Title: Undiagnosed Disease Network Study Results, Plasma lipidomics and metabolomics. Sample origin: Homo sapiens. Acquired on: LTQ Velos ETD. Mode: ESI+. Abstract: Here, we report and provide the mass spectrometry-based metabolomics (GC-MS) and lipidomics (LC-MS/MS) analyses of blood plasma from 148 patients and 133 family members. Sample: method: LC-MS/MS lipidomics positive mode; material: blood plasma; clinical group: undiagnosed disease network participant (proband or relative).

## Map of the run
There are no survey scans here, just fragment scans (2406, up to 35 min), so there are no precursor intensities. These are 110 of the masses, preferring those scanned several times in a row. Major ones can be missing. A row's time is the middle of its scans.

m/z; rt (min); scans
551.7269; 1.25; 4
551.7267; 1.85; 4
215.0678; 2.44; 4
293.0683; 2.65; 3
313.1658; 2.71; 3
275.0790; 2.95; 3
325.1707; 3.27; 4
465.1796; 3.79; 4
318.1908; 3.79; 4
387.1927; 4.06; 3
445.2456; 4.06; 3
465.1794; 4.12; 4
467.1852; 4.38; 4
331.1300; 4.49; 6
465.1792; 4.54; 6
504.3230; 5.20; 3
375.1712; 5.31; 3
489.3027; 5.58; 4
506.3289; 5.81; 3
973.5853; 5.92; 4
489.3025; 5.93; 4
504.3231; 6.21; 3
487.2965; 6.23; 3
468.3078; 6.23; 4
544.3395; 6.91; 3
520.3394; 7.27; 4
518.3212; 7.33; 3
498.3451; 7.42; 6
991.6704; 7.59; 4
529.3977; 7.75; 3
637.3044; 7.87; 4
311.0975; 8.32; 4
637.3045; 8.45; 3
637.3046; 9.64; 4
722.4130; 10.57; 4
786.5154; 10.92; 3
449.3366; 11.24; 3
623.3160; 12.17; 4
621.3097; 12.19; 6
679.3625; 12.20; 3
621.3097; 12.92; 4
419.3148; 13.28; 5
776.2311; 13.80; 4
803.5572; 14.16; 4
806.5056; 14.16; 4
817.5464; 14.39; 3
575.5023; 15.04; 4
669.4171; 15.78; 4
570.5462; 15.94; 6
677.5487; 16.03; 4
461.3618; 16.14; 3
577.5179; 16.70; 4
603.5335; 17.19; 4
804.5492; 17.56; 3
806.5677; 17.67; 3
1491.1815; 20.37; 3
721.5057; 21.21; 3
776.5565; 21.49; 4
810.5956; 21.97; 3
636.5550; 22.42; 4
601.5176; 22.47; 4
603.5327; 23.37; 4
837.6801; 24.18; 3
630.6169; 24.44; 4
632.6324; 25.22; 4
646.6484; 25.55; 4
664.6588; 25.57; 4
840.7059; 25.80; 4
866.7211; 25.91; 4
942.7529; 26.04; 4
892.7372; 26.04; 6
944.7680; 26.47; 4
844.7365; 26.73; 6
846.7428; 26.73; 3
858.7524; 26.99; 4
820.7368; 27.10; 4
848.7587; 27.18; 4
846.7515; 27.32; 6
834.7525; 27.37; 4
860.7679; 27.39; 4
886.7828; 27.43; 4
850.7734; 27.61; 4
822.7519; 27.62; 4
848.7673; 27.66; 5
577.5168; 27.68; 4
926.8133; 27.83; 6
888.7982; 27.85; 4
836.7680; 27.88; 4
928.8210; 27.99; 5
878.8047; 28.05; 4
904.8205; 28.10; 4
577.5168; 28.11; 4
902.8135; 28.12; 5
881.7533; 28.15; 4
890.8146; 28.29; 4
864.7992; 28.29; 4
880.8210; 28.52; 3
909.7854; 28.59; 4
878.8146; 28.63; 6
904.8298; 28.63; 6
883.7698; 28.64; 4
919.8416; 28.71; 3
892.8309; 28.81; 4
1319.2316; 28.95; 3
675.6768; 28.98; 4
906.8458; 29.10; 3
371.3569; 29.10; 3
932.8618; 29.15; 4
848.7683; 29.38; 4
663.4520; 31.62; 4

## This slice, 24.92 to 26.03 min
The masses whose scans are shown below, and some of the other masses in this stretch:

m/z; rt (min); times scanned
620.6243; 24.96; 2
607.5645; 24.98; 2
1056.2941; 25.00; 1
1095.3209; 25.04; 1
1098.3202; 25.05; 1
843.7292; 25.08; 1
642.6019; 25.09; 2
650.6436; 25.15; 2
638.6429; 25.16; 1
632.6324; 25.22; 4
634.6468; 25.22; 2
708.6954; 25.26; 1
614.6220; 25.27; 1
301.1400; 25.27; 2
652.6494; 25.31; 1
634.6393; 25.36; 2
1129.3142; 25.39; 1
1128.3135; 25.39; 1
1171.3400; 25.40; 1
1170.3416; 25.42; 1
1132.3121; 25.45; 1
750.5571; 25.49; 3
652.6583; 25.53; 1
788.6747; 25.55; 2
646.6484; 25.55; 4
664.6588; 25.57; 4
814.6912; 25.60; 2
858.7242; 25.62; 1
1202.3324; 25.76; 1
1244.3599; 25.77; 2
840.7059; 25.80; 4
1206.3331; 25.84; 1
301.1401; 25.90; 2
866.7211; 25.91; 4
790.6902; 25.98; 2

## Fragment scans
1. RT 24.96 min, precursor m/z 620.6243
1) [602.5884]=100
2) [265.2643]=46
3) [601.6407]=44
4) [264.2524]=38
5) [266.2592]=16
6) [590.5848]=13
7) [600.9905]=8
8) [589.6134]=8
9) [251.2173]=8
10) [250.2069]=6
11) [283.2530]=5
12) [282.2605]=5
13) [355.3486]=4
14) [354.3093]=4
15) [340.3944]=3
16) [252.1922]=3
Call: A weak lead: Cer 41:1;O2, C41H81NO3, [M+H-H2O]+. The selected precursor is its M+2 isotope peak. (p = 0.67)

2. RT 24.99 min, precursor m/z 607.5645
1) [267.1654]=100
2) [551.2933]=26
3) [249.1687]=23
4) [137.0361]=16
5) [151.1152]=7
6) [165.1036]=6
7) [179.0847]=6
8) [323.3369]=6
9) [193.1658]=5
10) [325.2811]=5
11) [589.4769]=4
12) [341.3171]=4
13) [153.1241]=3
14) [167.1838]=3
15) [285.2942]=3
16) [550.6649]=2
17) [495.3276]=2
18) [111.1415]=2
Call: Ion formula C39H75O4+; adduct and structure open. A better scan would help confirm this.

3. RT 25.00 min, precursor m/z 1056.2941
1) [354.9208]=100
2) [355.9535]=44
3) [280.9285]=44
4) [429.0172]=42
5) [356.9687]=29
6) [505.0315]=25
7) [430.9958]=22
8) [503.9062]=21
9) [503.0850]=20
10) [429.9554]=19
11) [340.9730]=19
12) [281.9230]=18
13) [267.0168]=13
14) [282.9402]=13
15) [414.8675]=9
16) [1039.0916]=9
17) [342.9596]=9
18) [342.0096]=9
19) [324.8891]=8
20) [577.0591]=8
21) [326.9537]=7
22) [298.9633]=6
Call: Reads as siloxane background ion. A better scan would help confirm this. (p = 0.93)

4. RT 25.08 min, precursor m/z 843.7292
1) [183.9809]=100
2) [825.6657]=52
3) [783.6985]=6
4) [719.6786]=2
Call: Ion formula C49H100N2O6P+; adduct and structure open. A better scan would help confirm this.

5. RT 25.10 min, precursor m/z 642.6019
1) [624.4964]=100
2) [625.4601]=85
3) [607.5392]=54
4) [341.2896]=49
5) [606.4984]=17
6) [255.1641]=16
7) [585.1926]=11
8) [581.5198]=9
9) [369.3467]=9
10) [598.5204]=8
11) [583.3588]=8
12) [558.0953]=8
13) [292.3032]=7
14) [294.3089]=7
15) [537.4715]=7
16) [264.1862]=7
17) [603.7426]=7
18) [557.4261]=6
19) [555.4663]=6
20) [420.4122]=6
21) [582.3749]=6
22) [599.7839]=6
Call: Tentative composition C39H80NO5+.

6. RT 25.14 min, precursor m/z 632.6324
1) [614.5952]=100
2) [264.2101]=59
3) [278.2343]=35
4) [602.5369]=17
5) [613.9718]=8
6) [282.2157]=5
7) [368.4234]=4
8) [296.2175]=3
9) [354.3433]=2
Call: Tentative composition C42H82NO2+. A better scan would help confirm this.

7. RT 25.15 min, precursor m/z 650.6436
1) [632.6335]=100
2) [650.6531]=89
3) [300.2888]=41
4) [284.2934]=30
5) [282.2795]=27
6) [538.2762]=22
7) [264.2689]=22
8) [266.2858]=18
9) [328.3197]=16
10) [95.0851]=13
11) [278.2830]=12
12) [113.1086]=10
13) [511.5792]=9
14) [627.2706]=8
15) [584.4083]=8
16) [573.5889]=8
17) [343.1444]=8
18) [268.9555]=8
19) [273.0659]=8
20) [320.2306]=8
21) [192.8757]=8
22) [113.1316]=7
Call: Precursor loses H2O to 632.6335. Candidate ion formulas, none certain: C42H84NO3+, score 0.95. Top candidate: [M+H]+ of C42H83NO3. Assuming C42H84NO3+: assigned ions: 632.6335 C42H82NO2+, 328.3197 C20H42NO2+, 300.2888 C18H38NO2+, 284.2934 C18H38NO+, 282.2795 C18H36NO+, 278.2830 C19H36N+, 264.2689 C18H34N+, 113.1316 C8H17+, 95.0851 C7H11+. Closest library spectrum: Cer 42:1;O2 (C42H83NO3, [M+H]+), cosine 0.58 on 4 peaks; too weak to name it.

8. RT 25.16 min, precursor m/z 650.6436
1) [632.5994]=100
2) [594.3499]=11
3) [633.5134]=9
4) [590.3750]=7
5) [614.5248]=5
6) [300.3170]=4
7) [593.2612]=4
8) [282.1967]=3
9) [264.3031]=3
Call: Ion formula C42H84NO3+; adduct and structure open. A better scan would help confirm this. Some main peaks are unassigned, so the spectrum may be mixed.

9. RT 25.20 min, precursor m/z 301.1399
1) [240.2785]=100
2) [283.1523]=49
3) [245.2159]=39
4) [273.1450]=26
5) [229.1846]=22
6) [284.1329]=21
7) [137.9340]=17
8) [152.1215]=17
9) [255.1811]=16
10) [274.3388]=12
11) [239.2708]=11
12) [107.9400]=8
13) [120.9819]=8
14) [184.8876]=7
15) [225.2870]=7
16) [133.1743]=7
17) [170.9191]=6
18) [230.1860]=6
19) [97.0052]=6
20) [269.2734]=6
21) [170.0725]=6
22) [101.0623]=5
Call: Tentative composition C16H22NaO4+. A better scan would help confirm this.

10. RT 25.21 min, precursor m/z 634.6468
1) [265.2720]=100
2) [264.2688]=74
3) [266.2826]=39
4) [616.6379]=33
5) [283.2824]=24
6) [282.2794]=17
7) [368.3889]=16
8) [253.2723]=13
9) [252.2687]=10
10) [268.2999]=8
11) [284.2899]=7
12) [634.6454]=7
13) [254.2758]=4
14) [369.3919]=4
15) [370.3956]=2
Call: Tentative composition C42H84NO2+.

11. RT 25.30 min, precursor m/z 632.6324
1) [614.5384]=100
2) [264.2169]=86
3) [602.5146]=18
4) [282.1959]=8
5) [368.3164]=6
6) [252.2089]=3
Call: Ion formula C42H82NO2+; adduct and structure open. A better scan would help confirm this. Some main peaks are unassigned, so the spectrum may be mixed.

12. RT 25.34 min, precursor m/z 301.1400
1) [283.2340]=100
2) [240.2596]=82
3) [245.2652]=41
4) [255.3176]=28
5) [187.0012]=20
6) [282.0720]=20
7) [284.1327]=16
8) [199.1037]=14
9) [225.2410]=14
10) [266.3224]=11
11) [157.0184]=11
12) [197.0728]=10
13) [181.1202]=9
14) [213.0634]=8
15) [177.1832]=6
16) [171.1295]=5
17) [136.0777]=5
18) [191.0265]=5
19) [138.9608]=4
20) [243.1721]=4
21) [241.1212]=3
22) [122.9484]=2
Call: Tentative composition C16H22NaO4+. A better scan would help confirm this.

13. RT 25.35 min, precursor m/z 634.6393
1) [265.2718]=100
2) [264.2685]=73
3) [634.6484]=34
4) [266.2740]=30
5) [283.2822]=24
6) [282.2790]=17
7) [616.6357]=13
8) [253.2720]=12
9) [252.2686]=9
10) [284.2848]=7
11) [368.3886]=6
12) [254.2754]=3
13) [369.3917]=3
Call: Tentative composition C42H82NO2+. The selected precursor is its M+2 isotope peak.

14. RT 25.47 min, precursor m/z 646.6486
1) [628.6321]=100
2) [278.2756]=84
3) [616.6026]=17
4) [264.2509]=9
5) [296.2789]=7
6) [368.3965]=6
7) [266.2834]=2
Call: Ion formula C43H84NO2+; adduct and structure open. A better scan would help confirm this.

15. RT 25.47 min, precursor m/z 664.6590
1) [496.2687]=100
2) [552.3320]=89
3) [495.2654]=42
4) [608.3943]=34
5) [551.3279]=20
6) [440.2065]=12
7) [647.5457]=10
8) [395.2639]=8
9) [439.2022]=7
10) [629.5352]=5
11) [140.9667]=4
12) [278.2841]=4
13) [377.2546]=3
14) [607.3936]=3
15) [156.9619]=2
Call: Tentative composition C43H86NO3+. Some main peaks are unassigned, so the spectrum may be mixed.

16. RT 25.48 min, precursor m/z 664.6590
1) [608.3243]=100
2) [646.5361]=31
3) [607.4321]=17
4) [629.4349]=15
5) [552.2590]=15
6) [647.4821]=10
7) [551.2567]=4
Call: Tentative composition C43H86NO3+. Some main peaks are unassigned, so the spectrum may be mixed.

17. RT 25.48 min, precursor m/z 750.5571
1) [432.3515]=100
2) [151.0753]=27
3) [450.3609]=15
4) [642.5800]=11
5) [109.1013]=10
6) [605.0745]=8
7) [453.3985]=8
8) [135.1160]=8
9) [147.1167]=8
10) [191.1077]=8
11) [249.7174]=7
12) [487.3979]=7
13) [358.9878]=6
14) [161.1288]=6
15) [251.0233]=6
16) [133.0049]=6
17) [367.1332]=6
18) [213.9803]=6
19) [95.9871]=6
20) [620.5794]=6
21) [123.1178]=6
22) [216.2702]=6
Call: Low-mass fragments fit 161.1288 C7H17N2O2+, 147.1167 C11H15+, 109.1013 C8H13+.

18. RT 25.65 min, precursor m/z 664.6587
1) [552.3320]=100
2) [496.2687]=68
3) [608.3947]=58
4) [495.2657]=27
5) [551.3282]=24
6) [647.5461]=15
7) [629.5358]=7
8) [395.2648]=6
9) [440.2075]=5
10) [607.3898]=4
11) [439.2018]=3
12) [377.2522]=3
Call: Tentative composition C43H86NO3+. Some main peaks are unassigned, so the spectrum may be mixed.

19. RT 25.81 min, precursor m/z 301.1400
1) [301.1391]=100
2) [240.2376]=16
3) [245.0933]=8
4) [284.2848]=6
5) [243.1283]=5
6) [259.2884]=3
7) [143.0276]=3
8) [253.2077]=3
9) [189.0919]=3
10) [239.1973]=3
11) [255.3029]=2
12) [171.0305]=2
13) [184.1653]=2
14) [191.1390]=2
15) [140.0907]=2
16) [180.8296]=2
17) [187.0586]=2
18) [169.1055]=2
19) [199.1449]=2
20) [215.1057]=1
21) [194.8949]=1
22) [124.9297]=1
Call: Tentative composition C16H22NaO4+.

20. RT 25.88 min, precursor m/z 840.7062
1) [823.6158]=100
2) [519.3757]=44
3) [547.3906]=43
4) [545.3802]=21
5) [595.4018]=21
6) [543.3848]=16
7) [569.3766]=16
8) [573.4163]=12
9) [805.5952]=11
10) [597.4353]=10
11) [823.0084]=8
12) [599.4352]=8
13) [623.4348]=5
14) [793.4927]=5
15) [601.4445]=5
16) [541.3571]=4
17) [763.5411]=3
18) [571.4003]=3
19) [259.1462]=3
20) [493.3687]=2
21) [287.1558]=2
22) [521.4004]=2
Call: Tentative composition C53H94NO6+. Some main peaks are unassigned, so the spectrum may be mixed.

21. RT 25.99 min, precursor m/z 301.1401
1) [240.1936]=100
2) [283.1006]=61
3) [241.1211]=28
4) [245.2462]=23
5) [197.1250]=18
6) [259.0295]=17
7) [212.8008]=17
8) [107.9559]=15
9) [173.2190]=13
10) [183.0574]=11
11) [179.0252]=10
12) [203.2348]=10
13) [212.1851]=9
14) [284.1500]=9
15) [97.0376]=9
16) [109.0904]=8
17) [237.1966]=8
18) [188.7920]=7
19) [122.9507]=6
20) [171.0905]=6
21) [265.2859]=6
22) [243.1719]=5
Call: Tentative composition C16H22NaO4+.

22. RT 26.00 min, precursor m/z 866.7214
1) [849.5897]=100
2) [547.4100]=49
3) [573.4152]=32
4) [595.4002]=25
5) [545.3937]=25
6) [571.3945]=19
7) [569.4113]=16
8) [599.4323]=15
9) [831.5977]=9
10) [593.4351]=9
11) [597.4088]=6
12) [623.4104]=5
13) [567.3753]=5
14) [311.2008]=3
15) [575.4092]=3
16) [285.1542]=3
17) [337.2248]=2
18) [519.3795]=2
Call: Tentative composition C55H96NO6+. Some main peaks are unassigned, so the spectrum may be mixed.

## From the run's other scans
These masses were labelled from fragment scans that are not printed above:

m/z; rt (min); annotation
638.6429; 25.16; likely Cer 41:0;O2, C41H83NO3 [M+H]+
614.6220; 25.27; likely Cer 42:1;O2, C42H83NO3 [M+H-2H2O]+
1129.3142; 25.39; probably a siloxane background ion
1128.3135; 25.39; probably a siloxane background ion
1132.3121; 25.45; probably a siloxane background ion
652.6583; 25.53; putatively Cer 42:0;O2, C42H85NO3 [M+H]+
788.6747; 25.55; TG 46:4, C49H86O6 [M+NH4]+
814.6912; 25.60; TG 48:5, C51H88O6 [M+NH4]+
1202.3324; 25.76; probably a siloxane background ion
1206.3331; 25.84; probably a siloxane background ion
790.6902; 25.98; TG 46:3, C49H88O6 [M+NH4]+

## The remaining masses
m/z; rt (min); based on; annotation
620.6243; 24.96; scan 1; perhaps an isotope peak of C41H80NO2+
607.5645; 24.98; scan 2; probably C39H75O4+
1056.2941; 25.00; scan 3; probably a siloxane background ion
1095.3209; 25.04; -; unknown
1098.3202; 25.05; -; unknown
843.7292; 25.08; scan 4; probably C49H100N2O6P+
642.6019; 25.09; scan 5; tentatively C39H80NO5+
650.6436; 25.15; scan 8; probably C42H84NO3+ (the spectrum may be mixed)
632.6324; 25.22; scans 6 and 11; tentatively C42H82NO2+
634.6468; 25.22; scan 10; tentatively C42H84NO2+
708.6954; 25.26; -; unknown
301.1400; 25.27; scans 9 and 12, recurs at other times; tentatively C16H22NaO4+ (perhaps background, or a peak's tail)
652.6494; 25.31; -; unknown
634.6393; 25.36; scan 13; perhaps an isotope peak of C42H82NO2+
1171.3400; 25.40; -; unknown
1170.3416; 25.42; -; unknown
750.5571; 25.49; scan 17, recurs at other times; unknown (perhaps background, or a peak's tail)
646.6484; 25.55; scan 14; probably C43H84NO2+
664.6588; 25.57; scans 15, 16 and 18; tentatively C43H86NO3+ (the spectrum may be mixed)
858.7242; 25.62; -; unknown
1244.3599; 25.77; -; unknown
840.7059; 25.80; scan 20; tentatively C53H94NO6+ (the spectrum may be mixed)
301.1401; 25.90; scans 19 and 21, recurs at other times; tentatively C16H22NaO4+ (perhaps background, or a peak's tail)
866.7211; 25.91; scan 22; tentatively C55H96NO6+ (the spectrum may be mixed)